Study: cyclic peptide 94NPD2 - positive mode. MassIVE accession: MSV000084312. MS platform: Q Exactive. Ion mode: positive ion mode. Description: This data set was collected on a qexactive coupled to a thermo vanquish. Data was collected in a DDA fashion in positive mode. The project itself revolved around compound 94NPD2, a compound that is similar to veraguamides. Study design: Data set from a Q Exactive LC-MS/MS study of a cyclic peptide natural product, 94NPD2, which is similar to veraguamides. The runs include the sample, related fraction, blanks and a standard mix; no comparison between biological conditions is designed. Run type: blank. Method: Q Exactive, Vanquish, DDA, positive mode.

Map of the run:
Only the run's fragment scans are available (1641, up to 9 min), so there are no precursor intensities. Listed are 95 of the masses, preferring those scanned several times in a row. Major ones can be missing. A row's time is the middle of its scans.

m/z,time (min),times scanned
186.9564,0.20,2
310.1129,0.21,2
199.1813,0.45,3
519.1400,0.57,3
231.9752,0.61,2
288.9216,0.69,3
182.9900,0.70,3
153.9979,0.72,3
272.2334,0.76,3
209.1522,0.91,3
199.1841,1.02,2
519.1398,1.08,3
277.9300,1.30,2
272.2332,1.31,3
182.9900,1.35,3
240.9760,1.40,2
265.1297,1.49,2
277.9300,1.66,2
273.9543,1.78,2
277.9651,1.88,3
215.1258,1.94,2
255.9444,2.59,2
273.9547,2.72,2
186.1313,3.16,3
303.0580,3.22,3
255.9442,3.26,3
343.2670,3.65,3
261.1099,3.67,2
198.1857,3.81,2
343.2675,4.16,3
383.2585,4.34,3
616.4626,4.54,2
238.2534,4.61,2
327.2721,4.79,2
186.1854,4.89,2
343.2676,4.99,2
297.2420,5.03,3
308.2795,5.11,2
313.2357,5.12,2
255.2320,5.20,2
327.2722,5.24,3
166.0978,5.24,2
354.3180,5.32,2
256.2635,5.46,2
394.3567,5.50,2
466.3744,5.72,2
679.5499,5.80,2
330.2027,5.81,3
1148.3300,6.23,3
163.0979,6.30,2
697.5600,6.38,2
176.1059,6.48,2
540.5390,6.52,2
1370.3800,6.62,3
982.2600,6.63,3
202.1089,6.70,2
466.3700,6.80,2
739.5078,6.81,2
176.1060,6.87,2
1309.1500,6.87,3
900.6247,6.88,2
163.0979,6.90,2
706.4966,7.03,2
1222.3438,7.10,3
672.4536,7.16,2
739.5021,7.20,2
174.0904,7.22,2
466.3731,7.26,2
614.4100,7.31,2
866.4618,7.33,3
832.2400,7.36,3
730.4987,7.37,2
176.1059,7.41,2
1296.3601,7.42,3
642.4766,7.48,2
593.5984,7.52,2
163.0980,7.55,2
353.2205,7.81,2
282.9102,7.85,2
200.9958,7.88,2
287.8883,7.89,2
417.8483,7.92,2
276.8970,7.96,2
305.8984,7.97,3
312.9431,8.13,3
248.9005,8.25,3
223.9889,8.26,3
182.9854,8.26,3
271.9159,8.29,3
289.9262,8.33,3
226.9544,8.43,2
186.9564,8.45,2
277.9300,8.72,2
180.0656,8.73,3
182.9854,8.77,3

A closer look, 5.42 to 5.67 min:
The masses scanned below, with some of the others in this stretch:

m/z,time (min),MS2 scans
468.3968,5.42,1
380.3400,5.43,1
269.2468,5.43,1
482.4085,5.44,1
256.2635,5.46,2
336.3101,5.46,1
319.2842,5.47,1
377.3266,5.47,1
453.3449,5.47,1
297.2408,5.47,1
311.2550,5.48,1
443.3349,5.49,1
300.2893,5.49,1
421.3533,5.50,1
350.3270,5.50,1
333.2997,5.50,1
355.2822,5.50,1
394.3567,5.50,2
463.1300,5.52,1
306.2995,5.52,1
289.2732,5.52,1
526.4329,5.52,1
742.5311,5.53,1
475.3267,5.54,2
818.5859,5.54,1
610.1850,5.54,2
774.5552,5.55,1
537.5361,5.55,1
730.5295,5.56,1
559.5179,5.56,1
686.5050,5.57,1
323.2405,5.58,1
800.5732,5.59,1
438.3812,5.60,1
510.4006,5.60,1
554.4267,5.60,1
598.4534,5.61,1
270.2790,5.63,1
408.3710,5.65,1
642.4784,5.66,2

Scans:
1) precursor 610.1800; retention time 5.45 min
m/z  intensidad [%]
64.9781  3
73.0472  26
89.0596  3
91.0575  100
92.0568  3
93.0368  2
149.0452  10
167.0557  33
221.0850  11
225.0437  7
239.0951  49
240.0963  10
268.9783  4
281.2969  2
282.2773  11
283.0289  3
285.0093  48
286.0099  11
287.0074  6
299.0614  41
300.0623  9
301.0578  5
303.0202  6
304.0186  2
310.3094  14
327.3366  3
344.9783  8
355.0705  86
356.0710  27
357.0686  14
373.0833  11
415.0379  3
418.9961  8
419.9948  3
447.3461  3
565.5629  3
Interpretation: Reads as siloxane background ion.

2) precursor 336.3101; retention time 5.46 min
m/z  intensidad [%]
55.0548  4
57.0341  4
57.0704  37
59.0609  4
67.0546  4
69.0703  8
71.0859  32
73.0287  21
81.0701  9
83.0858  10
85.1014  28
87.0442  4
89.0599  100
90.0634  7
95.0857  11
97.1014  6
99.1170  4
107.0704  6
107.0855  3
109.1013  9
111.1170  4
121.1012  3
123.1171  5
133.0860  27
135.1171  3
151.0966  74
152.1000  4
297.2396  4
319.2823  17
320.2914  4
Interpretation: [M+NH4]+ of C18H38O4; probably Triethylene Glycol Monododecyl Ether, CCCCCCCCCCCCOCCOCCOCCO or a near isomer.
Fragment ions:
- 319.2823: C18H39O4+ (NH3 lost)
- 151.0966: C6H15O4+ (C12H27N lost)
- 123.1171: C9H15+
- 111.1170: C8H15+
- 109.1013: C8H13+
- 107.0704: C4H11O3+
- 97.1014: C7H13+
- 95.0857: C7H11+
- 85.1014: C6H13+
- 83.0858: C6H11+
- 81.0701: C6H9+
- 73.0287: C3H5O2+
- 71.0859: C5H11+
- 69.0703: C5H9+
- 67.0546: C5H7+
- 57.0704: C4H9+
- 55.0548: C4H7+

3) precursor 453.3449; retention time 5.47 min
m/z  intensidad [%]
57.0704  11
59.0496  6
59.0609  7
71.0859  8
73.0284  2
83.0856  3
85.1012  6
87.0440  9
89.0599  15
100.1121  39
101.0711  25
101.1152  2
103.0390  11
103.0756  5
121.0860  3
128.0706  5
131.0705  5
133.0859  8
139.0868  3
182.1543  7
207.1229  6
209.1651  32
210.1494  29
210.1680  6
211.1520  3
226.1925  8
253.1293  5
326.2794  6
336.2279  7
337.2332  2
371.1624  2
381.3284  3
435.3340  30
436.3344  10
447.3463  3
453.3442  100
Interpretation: Ion formula probably C24H45N4O4+.
Fragment ions:
- 453.3442: C24H45N4O4+ (precursor)
- 435.3340: C24H43N4O3+ (H2O lost)
- 336.2279: C18H30N3O3+ (C6H15NO lost)
- 326.2794: C18H36N3O2+ (C6H9NO2 lost)
- 253.1293: C11H17N4O3+
- 226.1925: C12H24N3O+
- 210.1494: C12H20NO2+
- 209.1651: C12H21N2O+
- 207.1229: C10H15N4O+
- 182.1543: C11H20NO+
- 139.0868: C7H11N2O+
- 131.0705: C6H11O3+
- 128.0706: C6H10NO2+
- 121.0860: C5H13O3+
- 103.0390: C4H7O3+
- 101.0711: C4H9N2O+
- 100.1121: C6H14N+
- 87.0440: C4H7O2+
- 85.1012: C6H13+
- 83.0856: C6H11+
- 73.0284: C3H5O2+
- 71.0859: C5H11+
- 59.0609: C2H7N2+
- 59.0496: C3H7O+
- 57.0704: C4H9+

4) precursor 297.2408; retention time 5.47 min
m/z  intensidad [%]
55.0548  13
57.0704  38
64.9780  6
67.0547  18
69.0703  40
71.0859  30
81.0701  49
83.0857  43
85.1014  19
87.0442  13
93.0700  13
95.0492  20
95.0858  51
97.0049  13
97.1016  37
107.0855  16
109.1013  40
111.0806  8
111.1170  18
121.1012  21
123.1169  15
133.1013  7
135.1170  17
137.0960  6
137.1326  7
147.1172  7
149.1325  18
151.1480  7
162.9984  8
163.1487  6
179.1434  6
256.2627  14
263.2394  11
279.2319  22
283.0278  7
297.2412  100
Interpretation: Ion formula probably C18H33O3+. This scan alone may not settle the call.
Fragment ions:
- 297.2412: C18H33O3+ (precursor)
- 279.2319: C18H31O2+ (H2O lost)
- 179.1434: C12H19O+ (C6H14O2 lost)
- 163.1487: C12H19+ (C6H14O3 lost)
- 151.1480: C11H19+ (C7H14O3 lost)
- 149.1325: C11H17+ (C7H16O3 lost)
- 147.1172: C11H15+
- 137.1326: C10H17+ (C8H16O3 lost)
- 137.0960: C9H13O+ (C9H20O2 lost)
- 135.1170: C10H15+ (C8H18O3 lost)
- 133.1013: C10H13+
- 123.1169: C9H15+ (C9H18O3 lost)
- 121.1012: C9H13+ (C9H20O3 lost)
- 111.1170: C8H15+ (C10H18O3 lost)
- 111.0806: C7H11O+ (C11H22O2 lost)
- 109.1013: C8H13+ (C10H20O3 lost)
- 107.0855: C8H11+ (C10H22O3 lost)
- 97.1016: C7H13+
- 95.0858: C7H11+
- 95.0492: C6H7O+
- 93.0700: C7H9+
- 87.0442: C4H7O2+
- 85.1014: C6H13+
- 83.0857: C6H11+
- 81.0701: C6H9+
- 71.0859: C5H11+
- 69.0703: C5H9+
- 67.0547: C5H7+
- 57.0704: C4H9+
- 55.0548: C4H7+

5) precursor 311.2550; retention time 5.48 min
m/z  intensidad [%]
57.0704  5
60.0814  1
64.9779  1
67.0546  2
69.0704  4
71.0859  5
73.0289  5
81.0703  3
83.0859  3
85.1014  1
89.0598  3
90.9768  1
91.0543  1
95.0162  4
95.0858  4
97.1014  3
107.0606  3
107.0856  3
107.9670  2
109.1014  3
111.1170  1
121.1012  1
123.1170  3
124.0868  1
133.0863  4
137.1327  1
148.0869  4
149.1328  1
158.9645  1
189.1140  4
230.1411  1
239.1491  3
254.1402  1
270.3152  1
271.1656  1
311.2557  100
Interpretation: Ion formula probably C19H35O3+. This scan alone may not settle the call.
Fragment ions:
- 311.2557: C19H35O3+ (precursor)
- 149.1328: C11H17+ (C8H18O3 lost)
- 137.1327: C10H17+ (C9H18O3 lost)
- 123.1170: C9H15+ (C10H20O3 lost)
- 121.1012: C9H13+ (C10H22O3 lost)
- 111.1170: C8H15+
- 109.1014: C8H13+
- 107.0856: C8H11+
- 97.1014: C7H13+
- 95.0858: C7H11+
- 91.0543: C7H7+
- 85.1014: C6H13+
- 83.0859: C6H11+
- 81.0703: C6H9+
- 73.0289: C3H5O2+
- 71.0859: C5H11+
- 69.0704: C5H9+
- 67.0546: C5H7+
- 57.0704: C4H9+

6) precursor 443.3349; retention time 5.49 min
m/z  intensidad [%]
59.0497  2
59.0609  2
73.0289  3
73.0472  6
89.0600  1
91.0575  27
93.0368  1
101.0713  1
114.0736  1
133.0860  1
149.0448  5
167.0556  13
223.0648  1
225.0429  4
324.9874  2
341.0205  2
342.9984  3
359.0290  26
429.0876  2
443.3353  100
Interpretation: Composition C23H48NaO6+; not identified further. Another ion of the same compound would help confirm this.

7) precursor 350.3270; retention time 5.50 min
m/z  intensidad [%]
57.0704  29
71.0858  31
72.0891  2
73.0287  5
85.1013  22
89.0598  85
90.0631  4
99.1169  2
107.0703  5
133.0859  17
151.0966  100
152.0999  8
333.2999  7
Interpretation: [M+NH4]+ of C19H40O4; a weak lead is 2-[2-(2-tridecoxyethoxy)ethoxy]ethanol, CCCCCCCCCCCCCOCCOCCOCCO or something close to it.
Fragment ions:
- 333.2999: C19H41O4+ (NH3 lost)
- 151.0966: C6H15O4+ (C13H29N lost)
- 107.0703: C4H11O3+
- 85.1013: C6H13+
- 73.0287: C3H5O2+
- 71.0858: C5H11+
- 57.0704: C4H9+

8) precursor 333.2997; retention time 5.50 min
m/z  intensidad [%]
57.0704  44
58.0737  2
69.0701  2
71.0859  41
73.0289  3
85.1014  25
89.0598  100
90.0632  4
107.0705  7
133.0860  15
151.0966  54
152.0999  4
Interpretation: Elutes with scan 7, and together they fit one molecule, C19H40O4, as [M+NH4]+ there and [M+H]+ here. [M+H]+ of C19H40O4; a weak lead is 2-[2-(2-tridecoxyethoxy)ethoxy]ethanol, CCCCCCCCCCCCCOCCOCCOCCO or something close to it.
Fragment ions:
- 151.0966: C6H15O4+ (C13H26 lost)
- 107.0705: C4H11O3+
- 85.1014: C6H13+
- 71.0859: C5H11+
- 57.0704: C4H9+

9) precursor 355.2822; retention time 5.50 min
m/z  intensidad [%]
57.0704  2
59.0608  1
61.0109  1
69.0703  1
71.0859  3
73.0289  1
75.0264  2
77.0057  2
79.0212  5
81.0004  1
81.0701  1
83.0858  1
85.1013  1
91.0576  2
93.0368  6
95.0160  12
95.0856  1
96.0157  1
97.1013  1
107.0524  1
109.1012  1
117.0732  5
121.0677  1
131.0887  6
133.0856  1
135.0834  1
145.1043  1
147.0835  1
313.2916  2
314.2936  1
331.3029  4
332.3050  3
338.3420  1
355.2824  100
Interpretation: Appears at about the same time as scan 7, and together they fit one molecule, C19H40O4, as [M+NH4]+ there and [M+Na]+ here. The ion is then C19H40NaO4+.

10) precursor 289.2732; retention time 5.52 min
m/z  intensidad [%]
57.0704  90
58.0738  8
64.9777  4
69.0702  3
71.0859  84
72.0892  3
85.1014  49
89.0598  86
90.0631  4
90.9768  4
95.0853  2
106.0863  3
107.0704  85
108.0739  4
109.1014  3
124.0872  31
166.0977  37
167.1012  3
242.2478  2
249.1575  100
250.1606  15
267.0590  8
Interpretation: C17H37O3+; most likely C17H36O3 as [M+H]+. No structure assigned. Class: Organooxygen compounds.
Structure candidates for C17H36O3 [M+H]+, most likely first:
- 2-(2-tridecoxyethoxy)ethanol, CCCCCCCCCCCCCOCCOCCO (0.27)
- none of these (0.73)
Fragment ions:
- 107.0704: C4H11O3+ (C13H26 lost)
- 85.1014: C6H13+
- 71.0859: C5H11+
- 57.0704: C4H9+

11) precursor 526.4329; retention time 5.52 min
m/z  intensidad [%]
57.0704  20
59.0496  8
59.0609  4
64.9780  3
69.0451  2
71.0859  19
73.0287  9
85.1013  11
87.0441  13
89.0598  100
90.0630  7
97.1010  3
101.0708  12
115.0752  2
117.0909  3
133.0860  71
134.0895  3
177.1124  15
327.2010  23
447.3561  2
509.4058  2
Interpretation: [M+NH4]+ of C27H56O8; a weak lead is CCCCCCCCCCCCCOCCOCCOCCOCCOCCOCCOCCO or something close to it.
Fragment ions:
- 327.2010: C14H31O8+ (C13H29N lost)
- 87.0441: C4H7O2+
- 85.1013: C6H13+
- 73.0287: C3H5O2+
- 71.0859: C5H11+
- 59.0496: C3H7O+
- 57.0704: C4H9+

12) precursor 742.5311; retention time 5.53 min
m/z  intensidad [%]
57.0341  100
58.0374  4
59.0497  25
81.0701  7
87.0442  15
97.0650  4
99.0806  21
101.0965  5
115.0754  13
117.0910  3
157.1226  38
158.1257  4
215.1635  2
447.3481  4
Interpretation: Fragments with one fitting formula: 87.0442 C4H7O2+, 59.0497 C3H7O+, 57.0341 C3H5O+. Candidate ion formulas, none certain: C44H72NO8+, score 0.09.

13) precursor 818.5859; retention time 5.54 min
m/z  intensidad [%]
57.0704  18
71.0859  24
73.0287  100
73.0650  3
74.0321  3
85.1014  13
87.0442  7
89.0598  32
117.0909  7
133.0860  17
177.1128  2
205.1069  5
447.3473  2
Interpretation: Ion formula probably C40H84NO15+.
Structure candidates for C40H80O15 [M+NH4]+, most likely first:
- CCCCCCCCCCCCOCCOCCOCCOCCOCCOCCOCCOCCOCCOCCOCCOCCOCCC(=O)OC (0.06)
- CCCCCCCCCCCCCOCCOCCOCCOCCOCCOCCOCCOCCOCCOCCOCCOCCOCCC(=O)O (0.04)
- none of these (0.90)
Fragment ions:
- 205.1069: C9H17O5+
- 133.0860: C6H13O3+
- 117.0909: C6H13O2+
- 89.0598: C4H9O2+
- 87.0442: C4H7O2+
- 85.1014: C6H13+
- 73.0287: C3H5O2+
- 71.0859: C5H11+
- 57.0704: C4H9+

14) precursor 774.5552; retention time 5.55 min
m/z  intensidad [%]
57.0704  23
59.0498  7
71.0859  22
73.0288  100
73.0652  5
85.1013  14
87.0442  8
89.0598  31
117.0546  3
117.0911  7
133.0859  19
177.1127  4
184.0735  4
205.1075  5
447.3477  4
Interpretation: Ion formula probably C38H80NO14+.
Structure candidates for C38H76O14 [M+NH4]+, most likely first:
- CCCCCCCCCCCCCOCCOCCOCCOCCOCCOCCOCCOCCOCCOCCOCCOCCOC=O (in silico) (0.08)
- CCCCCCCCCCCCCOCCOCCOCCOCCOCCOCCOCCOCCOCCOCCOCCOCCC(=O)O (0.04)
- none of these (0.88)
Fragment ions:
- 205.1075: C9H17O5+
- 177.1127: C8H17O4+
- 133.0859: C6H13O3+
- 117.0911: C6H13O2+
- 89.0598: C4H9O2+
- 87.0442: C4H7O2+
- 85.1013: C6H13+
- 73.0652: C4H9O+
- 73.0288: C3H5O2+
- 71.0859: C5H11+
- 59.0498: C3H7O+
- 57.0704: C4H9+

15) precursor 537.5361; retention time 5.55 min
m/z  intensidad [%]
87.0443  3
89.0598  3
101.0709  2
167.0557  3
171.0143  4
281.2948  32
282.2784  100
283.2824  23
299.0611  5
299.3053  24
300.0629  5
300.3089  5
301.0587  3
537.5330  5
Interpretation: [M+H]+ of C34H68N2O2; probably N-[2-(hexadecanoylamino)ethyl]hexadecanamide, CCCCCCCCCCCCCCCC(=O)NCCNC(=O)CCCCCCCCCCCCCCC or a near isomer.
Fragment ions:
- 537.5330: C34H69N2O2+ (precursor)
- 299.3053: C18H39N2O+
- 282.2784: C18H36NO+
- 281.2948: C18H37N2+

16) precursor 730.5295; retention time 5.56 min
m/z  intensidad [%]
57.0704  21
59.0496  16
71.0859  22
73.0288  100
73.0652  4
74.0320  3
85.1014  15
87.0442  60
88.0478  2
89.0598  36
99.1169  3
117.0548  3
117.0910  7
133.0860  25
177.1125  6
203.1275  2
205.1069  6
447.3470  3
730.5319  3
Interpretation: Fragments with one fitting formula: 89.0598 C4H9O2+, 87.0442 C4H7O2+, 85.1014 C6H13+, 73.0288 C3H5O2+, 71.0859 C5H11+, 59.0496 C3H7O+, 57.0704 C4H9+. Commonly read as 89.0598 (polyethylene glycol unit), though other structures fit.

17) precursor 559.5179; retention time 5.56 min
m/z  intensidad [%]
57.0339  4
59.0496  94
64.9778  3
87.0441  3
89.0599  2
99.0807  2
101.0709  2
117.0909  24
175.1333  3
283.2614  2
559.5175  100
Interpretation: [M+Na]+ of C34H68N2O2; a weak lead is N-[2-(hexadecanoylamino)ethyl]hexadecanamide, CCCCCCCCCCCCCCCC(=O)NCCNC(=O)CCCCCCCCCCCCCCC or something close to it. Class: Fatty Acyls. Another ion of the same compound would help confirm this.
Fragment ions:
- 559.5175: C34H68N2NaO2+ (precursor)
- 117.0909: C6H13O2+
- 59.0496: C3H7O+
- 57.0339: C3H5O+

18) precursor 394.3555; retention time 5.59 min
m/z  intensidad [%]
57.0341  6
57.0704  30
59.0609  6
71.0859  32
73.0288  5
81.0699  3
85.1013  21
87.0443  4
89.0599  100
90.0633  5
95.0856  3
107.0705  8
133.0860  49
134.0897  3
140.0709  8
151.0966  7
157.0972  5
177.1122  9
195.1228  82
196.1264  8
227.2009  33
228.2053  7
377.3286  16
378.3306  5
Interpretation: [M+NH4]+ of C21H44O5; a weak lead is 2-[2-[2-(2-tridecoxyethoxy)ethoxy]ethoxy]ethanol, CCCCCCCCCCCCCOCCOCCOCCOCCO or something close to it.
Fragment ions:
- 377.3286: C21H45O5+ (NH3 lost)
- 195.1228: C8H19O5+ (C13H29N lost)
- 151.0966: C6H15O4+
- 107.0705: C4H11O3+
- 85.1013: C6H13+
- 73.0288: C3H5O2+
- 71.0859: C5H11+
- 57.0704: C4H9+
- 57.0341: C3H5O+

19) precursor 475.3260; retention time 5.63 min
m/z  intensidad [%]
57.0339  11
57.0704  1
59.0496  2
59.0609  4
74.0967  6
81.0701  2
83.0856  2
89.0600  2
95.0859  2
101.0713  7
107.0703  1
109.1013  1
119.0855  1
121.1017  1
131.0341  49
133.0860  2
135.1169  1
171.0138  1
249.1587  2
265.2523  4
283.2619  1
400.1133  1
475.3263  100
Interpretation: Ion formula probably C24H44N4NaO4+. Another ion of the same compound would help confirm this.
Fragment ions:
- 475.3263: C24H44N4NaO4+ (precursor)
- 101.0713: C4H9N2O+
- 74.0967: C4H12N+
- 59.0609: C2H7N2+
- 57.0339: C3H5O+

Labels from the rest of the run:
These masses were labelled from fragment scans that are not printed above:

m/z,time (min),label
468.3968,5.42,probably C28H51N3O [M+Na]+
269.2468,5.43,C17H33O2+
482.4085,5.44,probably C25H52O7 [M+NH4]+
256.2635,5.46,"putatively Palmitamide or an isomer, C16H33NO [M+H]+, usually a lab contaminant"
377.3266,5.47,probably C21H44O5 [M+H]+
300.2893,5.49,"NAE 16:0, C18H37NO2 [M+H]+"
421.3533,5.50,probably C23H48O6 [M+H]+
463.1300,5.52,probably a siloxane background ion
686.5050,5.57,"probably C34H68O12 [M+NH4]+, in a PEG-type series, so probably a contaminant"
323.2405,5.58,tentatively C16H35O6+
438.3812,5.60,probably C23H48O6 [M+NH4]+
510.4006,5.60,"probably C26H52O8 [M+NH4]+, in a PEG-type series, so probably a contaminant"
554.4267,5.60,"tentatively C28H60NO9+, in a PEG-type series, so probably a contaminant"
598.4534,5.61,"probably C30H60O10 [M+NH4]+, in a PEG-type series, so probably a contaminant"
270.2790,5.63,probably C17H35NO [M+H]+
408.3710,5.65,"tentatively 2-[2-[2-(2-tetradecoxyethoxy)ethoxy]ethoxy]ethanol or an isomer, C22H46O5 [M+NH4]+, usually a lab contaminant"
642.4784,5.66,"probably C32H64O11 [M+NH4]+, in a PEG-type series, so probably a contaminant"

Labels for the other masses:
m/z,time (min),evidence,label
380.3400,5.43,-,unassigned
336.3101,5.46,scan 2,"likely Triethylene Glycol Monododecyl Ether or an isomer, C18H38O4 [M+NH4]+, usually a lab contaminant"
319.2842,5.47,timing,"probably [M+H]+ of the molecule that gives 336.3101 (likely Triethylene Glycol Monododecyl Ether or an isomer), usually a lab contaminant"
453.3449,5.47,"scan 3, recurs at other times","tentatively C24H45N4O4+ (perhaps background, or a peak's tail)"
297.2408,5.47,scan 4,tentatively C18H33O3+
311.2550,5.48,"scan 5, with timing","tentatively C19H35O3+, though it may just be [M+Na]+ of the molecule that gives 289.2732 (C17H36O3)"
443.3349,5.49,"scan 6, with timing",probably [M+Na]+ of the molecule that gives 421.3533 (C23H48O6)
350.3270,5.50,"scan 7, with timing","probably [M+NH4]+ of the molecule that gives 333.2997 (tentatively 2-[2-(2-tridecoxyethoxy)ethoxy]ethanol or an isomer), usually a lab contaminant"
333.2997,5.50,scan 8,"tentatively 2-[2-(2-tridecoxyethoxy)ethoxy]ethanol or an isomer, C19H40O4 [M+H]+, usually a lab contaminant"
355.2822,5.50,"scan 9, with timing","probably [M+Na]+ of the molecule that gives 333.2997 (tentatively 2-[2-(2-tridecoxyethoxy)ethoxy]ethanol or an isomer), usually a lab contaminant"
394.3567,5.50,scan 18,"tentatively 2-[2-[2-(2-tridecoxyethoxy)ethoxy]ethoxy]ethanol or an isomer, C21H44O5 [M+NH4]+, usually a lab contaminant"
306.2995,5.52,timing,probably [M+NH4]+ of the molecule that gives 289.2732 (C17H36O3)
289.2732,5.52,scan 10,probably C17H36O3 [M+H]+
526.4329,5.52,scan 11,"tentatively CCCCCCCCCCCCCOCCOCCOCCOCCOCCOCCOCCO or an isomer, C27H56O8 [M+NH4]+, usually a lab contaminant"
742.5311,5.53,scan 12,unassigned
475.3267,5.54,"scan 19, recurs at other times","tentatively C24H44N4NaO4+ (perhaps background, or a peak's tail)"
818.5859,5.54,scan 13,"tentatively C40H84NO15+, in a PEG-type series, so probably a contaminant"
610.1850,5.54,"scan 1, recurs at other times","probably a siloxane background ion (perhaps background, or a peak's tail)"
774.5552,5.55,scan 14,"tentatively C38H80NO14+, in a PEG-type series, so probably a contaminant"
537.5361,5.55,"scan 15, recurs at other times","likely N-[2-(hexadecanoylamino)ethyl]hexadecanamide or an isomer, C34H68N2O2 [M+H]+, usually a lab contaminant (perhaps background, or a peak's tail)"
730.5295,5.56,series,"likely a PEG-type polymer or detergent, in a series 44.026 Da apart in neutral mass"
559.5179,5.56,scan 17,"tentatively N-[2-(hexadecanoylamino)ethyl]hexadecanamide or an isomer, C34H68N2O2 [M+Na]+, usually a lab contaminant"
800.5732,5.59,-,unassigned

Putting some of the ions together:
- At 5.46 min, 2 masses probably come from one molecule, likely Triethylene Glycol Monododecyl Ether or an isomer (C18H38O4), usually a lab contaminant: 336.3101 [M+NH4]+ and 319.2842 [M+H]+.
- At 5.50 min, 2 masses probably come from one molecule, C23H48O6: 421.3533 [M+H]+ and 443.3349 [M+Na]+.
- At 5.50 min, 3 masses probably come from one molecule, tentatively 2-[2-(2-tridecoxyethoxy)ethoxy]ethanol or an isomer (C19H40O4), usually a lab contaminant: 333.2997 [M+H]+, 355.2822 [M+Na]+ and 350.3270 [M+NH4]+.
- At 5.52 min, 2 masses probably come from one molecule, C17H36O3: 289.2732 [M+H]+ and 306.2995 [M+NH4]+.